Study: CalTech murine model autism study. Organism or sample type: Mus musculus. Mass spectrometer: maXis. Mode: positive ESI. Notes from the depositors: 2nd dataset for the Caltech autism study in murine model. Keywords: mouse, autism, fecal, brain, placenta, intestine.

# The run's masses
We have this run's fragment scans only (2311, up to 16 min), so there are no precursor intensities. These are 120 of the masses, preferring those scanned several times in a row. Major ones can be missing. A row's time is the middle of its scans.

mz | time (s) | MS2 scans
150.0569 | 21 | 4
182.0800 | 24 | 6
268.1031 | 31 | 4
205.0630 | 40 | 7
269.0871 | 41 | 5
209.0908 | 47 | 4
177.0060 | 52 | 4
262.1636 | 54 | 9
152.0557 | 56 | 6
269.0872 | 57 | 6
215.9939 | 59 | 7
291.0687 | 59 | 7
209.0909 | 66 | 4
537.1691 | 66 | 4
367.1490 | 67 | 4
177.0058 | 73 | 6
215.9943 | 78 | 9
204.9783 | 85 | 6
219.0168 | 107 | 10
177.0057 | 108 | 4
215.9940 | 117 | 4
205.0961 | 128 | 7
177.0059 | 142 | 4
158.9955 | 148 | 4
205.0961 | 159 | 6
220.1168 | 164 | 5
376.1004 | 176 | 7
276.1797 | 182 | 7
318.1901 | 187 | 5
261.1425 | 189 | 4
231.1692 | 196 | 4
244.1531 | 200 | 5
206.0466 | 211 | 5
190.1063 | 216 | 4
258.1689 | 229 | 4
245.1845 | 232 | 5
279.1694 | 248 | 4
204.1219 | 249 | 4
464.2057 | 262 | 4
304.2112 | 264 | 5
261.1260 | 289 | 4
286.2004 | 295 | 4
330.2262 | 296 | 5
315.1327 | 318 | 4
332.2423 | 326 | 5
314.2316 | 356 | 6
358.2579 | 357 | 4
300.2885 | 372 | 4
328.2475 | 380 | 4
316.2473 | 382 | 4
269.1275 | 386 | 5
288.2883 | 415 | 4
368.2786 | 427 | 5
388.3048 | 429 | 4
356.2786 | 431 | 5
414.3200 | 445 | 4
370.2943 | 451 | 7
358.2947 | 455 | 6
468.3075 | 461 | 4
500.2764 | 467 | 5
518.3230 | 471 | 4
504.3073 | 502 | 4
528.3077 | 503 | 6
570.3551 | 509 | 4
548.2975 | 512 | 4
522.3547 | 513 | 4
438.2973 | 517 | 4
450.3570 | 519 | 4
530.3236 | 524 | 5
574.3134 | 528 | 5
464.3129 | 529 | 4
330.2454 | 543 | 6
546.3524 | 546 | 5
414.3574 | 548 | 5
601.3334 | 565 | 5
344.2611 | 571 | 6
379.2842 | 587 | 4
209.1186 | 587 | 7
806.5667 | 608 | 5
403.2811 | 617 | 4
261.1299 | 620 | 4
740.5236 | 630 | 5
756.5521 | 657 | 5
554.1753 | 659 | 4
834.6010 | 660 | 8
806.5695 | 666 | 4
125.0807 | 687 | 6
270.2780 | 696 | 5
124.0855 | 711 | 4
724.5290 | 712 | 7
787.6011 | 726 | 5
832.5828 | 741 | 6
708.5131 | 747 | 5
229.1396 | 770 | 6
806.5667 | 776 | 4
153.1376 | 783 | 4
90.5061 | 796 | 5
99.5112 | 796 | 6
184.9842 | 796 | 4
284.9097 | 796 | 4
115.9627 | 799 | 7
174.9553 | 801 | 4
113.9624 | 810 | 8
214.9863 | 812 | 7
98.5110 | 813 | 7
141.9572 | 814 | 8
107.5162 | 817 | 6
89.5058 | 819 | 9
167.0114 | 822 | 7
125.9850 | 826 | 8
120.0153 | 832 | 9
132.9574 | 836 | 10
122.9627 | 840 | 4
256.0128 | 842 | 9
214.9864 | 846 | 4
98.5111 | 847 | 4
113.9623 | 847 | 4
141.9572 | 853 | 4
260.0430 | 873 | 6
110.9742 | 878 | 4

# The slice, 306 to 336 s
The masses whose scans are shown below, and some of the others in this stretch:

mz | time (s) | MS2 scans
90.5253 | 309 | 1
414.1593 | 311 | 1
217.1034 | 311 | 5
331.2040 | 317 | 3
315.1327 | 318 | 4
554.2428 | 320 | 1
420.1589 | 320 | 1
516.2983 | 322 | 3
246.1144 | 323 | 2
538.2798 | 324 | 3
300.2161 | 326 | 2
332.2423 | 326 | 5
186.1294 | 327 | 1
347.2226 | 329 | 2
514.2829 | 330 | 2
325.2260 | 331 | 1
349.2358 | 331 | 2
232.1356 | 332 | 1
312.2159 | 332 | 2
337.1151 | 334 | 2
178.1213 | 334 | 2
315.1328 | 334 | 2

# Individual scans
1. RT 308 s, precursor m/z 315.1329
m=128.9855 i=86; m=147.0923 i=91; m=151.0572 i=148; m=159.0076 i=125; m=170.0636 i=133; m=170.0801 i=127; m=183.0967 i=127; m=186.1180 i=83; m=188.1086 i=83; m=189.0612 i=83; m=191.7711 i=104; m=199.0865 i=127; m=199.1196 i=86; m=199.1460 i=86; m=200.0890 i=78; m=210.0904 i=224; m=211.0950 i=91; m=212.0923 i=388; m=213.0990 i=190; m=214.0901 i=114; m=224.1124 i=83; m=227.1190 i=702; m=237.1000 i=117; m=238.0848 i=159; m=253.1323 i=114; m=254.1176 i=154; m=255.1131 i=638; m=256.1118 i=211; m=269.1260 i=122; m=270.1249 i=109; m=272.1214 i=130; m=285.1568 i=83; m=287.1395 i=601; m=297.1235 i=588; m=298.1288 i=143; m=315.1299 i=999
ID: Tentative composition C17H19N2O4+. This scan alone may not settle the call.

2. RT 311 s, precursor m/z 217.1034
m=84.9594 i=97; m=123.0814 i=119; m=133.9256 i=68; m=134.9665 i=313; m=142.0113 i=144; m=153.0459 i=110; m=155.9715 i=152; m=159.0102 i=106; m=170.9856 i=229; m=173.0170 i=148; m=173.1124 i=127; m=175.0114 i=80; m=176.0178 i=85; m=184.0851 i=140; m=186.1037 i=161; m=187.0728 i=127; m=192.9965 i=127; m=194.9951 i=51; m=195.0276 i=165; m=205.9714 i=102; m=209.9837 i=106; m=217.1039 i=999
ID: Losses from the precursor: CO2 to 173.1124.

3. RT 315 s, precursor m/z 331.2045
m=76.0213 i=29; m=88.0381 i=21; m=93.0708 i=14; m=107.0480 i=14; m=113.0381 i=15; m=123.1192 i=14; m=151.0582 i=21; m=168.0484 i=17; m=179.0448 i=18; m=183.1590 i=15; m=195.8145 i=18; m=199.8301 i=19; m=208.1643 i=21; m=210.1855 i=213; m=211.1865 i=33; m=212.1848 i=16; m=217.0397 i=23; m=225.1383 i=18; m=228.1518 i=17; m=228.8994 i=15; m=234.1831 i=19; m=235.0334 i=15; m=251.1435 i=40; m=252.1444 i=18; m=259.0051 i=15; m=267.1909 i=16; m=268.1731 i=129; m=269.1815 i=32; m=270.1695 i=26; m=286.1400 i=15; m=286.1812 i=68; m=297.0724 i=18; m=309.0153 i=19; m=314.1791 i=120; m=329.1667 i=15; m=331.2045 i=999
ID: The ion is C16H31N2O3S+. This scan alone may not settle the call.

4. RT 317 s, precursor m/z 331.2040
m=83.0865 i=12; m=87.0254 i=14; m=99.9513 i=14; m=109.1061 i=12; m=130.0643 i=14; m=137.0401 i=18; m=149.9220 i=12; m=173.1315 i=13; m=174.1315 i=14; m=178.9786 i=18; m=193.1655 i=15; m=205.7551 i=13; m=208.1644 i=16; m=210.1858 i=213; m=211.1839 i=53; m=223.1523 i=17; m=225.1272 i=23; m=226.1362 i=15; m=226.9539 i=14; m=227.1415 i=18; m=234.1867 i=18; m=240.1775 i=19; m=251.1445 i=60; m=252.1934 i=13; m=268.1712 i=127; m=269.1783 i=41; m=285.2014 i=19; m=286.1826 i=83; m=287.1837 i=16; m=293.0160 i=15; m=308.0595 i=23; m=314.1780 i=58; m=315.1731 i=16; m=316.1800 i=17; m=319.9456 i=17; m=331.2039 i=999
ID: The ion is C16H31N2O3S+. Likely class: Carboxylic acids and derivatives. This scan alone may not settle the call.
Assigned peaks:
  87.0254: C4H7S+
  130.0643: C9H8N+
  137.0401: C8H9S+
  173.1315: C13H17+
  234.1867: C12H28NOS+ loss of C4H3NO2
  240.1775: C14H26NS+ loss of C2H5NO3
  251.1445: C15H23OS+
  252.1934: C15H26NO2+ loss of CH5NOS
  268.1712: C15H26NOS+ loss of CH5NO2
  286.1826: C15H28NO2S+ loss of CH3NO
  314.1780: C16H28NO3S+ loss of NH3
  315.1731: C15H27N2O3S+ loss of CH4
  331.2039: precursor

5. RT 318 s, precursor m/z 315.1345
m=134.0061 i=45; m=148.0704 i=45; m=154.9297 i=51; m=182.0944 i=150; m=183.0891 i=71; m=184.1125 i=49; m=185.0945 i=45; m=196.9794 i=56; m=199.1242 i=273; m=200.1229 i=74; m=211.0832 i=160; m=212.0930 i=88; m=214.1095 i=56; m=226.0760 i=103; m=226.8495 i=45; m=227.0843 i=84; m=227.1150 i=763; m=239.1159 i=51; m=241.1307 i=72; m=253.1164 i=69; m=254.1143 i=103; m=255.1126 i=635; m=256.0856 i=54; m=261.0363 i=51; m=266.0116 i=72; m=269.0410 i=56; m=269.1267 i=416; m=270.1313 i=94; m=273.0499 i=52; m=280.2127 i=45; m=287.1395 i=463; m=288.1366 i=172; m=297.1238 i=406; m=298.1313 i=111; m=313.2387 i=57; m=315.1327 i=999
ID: Ion C17H19N2O4+, likely [M+H]+ of C17H18N2O4; structure open.
Assigned peaks:
  182.0944: C13H12N+ loss of C4H7NO4
  183.0891: C12H11N2+ loss of C5H8O4
  185.0945: C13H13O+ loss of C4H6N2O3
  211.0832: C10H13NO4+•
  212.0930: C13H12N2O+•
  227.1150: C14H15N2O+ loss of C3H4O3
  239.1159: C15H15N2O+ loss of C2H4O3
  241.1307: C15H17N2O+ loss of C2H2O3
  254.1143: C16H16NO2+ loss of CH3NO2
  255.1126: C15H15N2O2+ loss of C2H4O2
  269.1267: C16H17N2O2+ loss of CH2O2
  315.1327: precursor

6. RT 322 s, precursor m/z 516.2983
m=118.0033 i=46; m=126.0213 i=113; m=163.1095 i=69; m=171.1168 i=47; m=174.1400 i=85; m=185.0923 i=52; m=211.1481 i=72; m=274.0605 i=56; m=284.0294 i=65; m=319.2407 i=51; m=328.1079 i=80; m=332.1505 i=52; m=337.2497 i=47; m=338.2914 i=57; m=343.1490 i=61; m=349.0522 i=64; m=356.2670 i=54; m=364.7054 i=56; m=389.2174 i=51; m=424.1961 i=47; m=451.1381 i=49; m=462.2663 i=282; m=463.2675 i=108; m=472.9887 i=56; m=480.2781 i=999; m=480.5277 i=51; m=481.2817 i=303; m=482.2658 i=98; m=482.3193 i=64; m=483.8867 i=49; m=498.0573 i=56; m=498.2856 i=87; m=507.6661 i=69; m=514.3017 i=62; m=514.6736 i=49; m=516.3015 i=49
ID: Ion C26H46NO7S+, likely [M+H]+ of C26H45NO7S; structure open.

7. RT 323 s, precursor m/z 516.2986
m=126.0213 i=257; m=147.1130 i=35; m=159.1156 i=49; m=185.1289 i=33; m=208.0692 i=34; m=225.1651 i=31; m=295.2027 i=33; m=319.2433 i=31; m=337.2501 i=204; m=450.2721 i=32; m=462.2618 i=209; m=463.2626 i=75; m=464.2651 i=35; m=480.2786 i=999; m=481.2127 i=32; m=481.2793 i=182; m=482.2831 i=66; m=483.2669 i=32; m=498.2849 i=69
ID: The ion is C26H46NO7S+.

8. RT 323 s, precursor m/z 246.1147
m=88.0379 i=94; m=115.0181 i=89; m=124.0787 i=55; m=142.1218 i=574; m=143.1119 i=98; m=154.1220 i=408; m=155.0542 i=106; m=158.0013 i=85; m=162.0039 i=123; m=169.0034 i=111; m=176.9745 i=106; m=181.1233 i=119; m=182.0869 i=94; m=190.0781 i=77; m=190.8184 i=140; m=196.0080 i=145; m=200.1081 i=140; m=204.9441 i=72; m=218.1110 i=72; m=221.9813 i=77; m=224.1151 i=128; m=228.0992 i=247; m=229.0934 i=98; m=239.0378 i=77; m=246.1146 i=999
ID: The ion is C11H20NO3S+. This scan alone may not settle the call.

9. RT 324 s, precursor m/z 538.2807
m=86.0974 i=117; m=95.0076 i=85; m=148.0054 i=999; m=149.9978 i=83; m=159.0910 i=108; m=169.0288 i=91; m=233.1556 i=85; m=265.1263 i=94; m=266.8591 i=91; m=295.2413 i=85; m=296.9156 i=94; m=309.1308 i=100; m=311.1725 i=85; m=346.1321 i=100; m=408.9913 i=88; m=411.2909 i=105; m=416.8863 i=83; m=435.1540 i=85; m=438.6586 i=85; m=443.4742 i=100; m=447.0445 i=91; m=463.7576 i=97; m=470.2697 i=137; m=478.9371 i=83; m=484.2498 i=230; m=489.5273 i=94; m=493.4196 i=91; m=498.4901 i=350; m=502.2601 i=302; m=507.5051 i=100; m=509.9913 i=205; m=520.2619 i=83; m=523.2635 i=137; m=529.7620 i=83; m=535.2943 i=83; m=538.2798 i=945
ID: Comes out with scan 6, and the two masses fit one molecule, C26H45NO7S, as [M+H]+ there and [M+Na]+ here. That would make the ion C26H45NNaO7S+.

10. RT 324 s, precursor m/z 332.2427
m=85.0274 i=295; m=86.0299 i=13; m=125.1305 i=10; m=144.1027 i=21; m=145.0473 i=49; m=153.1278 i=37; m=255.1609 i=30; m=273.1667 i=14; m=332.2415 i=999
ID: The ion is C17H34NO5+. This scan alone may not settle the call.
Assigned peaks:
  85.0274: C4H5O2+
  145.0473: C6H9O4+ loss of C11H25NO
  273.1667: C14H25O5+ loss of C3H9N
  332.2415: precursor

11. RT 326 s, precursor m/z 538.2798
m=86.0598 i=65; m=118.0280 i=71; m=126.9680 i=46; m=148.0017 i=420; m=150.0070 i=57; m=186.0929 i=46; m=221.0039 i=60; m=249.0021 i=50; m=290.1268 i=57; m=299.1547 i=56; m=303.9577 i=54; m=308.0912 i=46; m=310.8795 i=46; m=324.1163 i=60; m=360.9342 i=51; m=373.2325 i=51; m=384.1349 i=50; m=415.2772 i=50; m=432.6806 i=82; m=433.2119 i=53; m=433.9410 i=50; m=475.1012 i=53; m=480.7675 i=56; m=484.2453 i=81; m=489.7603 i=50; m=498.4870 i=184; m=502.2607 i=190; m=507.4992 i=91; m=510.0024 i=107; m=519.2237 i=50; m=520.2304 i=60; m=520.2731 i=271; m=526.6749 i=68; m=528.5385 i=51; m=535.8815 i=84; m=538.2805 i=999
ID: Comes out with scan 6, and together they fit one molecule, C26H45NO7S, as [M+H]+ there and [M+Na]+ here. That would make the ion C26H45NNaO7S+.

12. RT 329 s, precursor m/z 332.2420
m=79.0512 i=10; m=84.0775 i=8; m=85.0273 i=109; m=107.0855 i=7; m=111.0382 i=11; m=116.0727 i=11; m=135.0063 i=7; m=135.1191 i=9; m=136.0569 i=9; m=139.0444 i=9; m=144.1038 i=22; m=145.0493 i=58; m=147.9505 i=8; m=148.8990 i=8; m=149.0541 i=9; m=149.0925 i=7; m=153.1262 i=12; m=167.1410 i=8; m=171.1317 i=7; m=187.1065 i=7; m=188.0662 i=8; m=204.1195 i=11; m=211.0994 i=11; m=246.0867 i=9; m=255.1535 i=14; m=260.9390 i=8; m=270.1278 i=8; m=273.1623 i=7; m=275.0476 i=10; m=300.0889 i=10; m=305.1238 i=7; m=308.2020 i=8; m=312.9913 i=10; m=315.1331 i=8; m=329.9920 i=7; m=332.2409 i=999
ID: Tentative composition C17H34NO5+. Likely class: Fatty Acyls.
Assigned peaks:
  85.0273: C4H5O2+
  107.0855: C8H11+
  145.0493: C6H9O4+ loss of C11H25NO
  153.1262: C10H17O+ loss of C7H17NO4
  167.1410: C11H19O+ loss of C6H15NO4
  332.2409: precursor

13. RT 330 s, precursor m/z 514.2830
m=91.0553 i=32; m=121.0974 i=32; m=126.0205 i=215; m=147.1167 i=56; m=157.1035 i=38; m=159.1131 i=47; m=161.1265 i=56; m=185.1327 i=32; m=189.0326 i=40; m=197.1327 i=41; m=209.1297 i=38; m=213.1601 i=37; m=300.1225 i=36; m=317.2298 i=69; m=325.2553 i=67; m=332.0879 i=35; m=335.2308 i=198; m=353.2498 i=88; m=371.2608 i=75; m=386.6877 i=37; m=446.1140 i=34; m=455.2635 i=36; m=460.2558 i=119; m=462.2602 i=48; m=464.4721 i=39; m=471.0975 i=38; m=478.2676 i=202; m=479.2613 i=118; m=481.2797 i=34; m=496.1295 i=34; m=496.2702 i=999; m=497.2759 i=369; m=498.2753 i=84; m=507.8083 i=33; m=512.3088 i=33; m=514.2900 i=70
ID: Ion C26H44NO7S+, likely [M+H]+ of C26H43NO7S; structure open. Likely class: Steroids and steroid derivatives.
Assigned peaks:
  126.0205: C2H8NO3S+
  147.1167: C11H15+
  317.2298: C17H33O5+ loss of C9H11NO2S
  325.2553: C20H37OS+ loss of C6H7NO6
  496.2702: C26H42NO6S+ loss of H2O
Ranked candidates for C26H43NO7S [M+H]+:
  0.11 CC(CCC(=O)NCCS(=O)(=O)O)C1CCC2C3C(=O)C(O)C4CC(O)CCC4(C)C3CCC12C (in silico)
  0.09 7-oxo-taurodeoxycholate, CC(CCC(=O)NCCS(=O)(=O)O)C1CCC2C3C(=O)CC4CC(O)CCC4(C)C3CC(O)C12C
  0.80 none of these

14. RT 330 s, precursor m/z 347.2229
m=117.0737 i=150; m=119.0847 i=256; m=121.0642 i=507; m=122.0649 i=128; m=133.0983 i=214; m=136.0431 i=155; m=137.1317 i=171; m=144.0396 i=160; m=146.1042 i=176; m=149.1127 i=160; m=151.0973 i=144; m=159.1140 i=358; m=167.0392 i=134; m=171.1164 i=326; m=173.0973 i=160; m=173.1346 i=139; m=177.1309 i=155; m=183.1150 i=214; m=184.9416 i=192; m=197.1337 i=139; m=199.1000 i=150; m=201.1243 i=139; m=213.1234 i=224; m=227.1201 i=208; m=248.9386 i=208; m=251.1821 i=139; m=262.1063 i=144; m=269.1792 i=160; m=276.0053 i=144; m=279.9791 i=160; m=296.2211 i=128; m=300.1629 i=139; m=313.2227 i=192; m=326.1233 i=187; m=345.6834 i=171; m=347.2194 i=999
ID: Tentative composition C21H31O4+. This scan alone may not settle the call. Some main peaks are unassigned, so the spectrum may be mixed.

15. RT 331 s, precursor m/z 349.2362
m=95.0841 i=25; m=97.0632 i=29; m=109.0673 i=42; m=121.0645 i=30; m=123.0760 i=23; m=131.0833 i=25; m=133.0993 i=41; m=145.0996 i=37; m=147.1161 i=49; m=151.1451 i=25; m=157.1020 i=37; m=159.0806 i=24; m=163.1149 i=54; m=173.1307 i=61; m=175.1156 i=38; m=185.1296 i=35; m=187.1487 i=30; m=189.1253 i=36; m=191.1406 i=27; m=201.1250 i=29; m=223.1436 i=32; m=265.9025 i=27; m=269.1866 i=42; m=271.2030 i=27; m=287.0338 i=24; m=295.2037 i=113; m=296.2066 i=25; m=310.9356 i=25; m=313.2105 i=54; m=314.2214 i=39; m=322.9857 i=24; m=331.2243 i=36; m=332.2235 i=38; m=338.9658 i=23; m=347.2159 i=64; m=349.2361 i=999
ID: Ion C21H33O4+, likely [M+H]+ of C21H32O4; structure open.

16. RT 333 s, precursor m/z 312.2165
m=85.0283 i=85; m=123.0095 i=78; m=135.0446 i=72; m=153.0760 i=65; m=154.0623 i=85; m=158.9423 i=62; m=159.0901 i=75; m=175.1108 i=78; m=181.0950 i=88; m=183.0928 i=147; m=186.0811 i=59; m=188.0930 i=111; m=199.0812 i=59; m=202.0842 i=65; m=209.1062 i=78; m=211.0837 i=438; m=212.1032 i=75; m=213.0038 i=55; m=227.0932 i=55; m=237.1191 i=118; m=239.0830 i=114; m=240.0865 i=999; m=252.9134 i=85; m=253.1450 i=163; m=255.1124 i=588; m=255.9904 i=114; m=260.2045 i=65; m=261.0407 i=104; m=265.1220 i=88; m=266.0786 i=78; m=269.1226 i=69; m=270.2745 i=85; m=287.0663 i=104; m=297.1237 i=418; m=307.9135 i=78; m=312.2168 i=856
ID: Tentative composition C17H30NO4+. This scan alone may not settle the call. Some main peaks are unassigned, so the spectrum may be mixed.

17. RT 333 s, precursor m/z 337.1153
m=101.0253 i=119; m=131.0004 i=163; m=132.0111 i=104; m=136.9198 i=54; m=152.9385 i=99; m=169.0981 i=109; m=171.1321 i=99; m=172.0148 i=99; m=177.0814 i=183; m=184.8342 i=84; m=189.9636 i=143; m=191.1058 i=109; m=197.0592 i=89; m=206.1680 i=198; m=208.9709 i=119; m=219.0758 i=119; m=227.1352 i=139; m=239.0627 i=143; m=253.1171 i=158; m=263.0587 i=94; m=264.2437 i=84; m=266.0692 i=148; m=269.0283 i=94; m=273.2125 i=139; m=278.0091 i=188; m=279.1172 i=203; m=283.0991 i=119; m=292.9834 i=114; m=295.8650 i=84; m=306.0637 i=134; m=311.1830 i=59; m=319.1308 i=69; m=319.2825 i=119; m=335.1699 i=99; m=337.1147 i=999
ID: The ion is C17H18N2NaO4+. Another ion of the same compound would help confirm this.

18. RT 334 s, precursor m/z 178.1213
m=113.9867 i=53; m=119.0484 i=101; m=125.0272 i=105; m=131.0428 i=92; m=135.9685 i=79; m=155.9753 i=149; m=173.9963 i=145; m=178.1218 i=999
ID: The ion is C11H16NO+. This scan alone may not settle the call.

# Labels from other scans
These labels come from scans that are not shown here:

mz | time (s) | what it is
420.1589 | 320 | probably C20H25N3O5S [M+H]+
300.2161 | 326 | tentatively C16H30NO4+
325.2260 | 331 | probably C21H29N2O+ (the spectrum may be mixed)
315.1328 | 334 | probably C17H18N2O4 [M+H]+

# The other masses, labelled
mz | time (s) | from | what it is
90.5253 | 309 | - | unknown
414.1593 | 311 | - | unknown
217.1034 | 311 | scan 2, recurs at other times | unknown (perhaps background, or a peak's tail)
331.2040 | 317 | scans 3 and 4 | probably C16H31N2O3S+
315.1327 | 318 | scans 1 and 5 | probably C17H18N2O4 [M+H]+
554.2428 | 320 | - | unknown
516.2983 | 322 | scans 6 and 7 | probably C26H45NO7S [M+H]+
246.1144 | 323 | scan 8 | probably C11H20NO3S+
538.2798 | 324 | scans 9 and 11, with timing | probably [M+Na]+ of the molecule that gives 516.2983 (C26H45NO7S)
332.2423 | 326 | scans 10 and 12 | probably C17H34NO5+
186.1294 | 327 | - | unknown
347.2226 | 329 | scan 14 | tentatively C21H31O4+ (the spectrum may be mixed)
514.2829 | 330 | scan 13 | probably C26H43NO7S [M+H]+
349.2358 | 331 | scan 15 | probably C21H32O4 [M+H]+
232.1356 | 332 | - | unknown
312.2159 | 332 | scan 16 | tentatively C17H30NO4+ (the spectrum may be mixed)
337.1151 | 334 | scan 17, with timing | probably [M+Na]+ of the molecule that gives 315.1328 (C17H18N2O4)
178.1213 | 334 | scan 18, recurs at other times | probably C11H16NO+ (perhaps background, or a peak's tail)

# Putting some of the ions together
- At 322 s, 2 masses probably come from one molecule, C26H45NO7S: 516.2983 [M+H]+ and 538.2798 [M+Na]+.
- At 334 s, 2 masses probably come from one molecule, C17H18N2O4: 315.1328 [M+H]+ and 337.1151 [M+Na]+.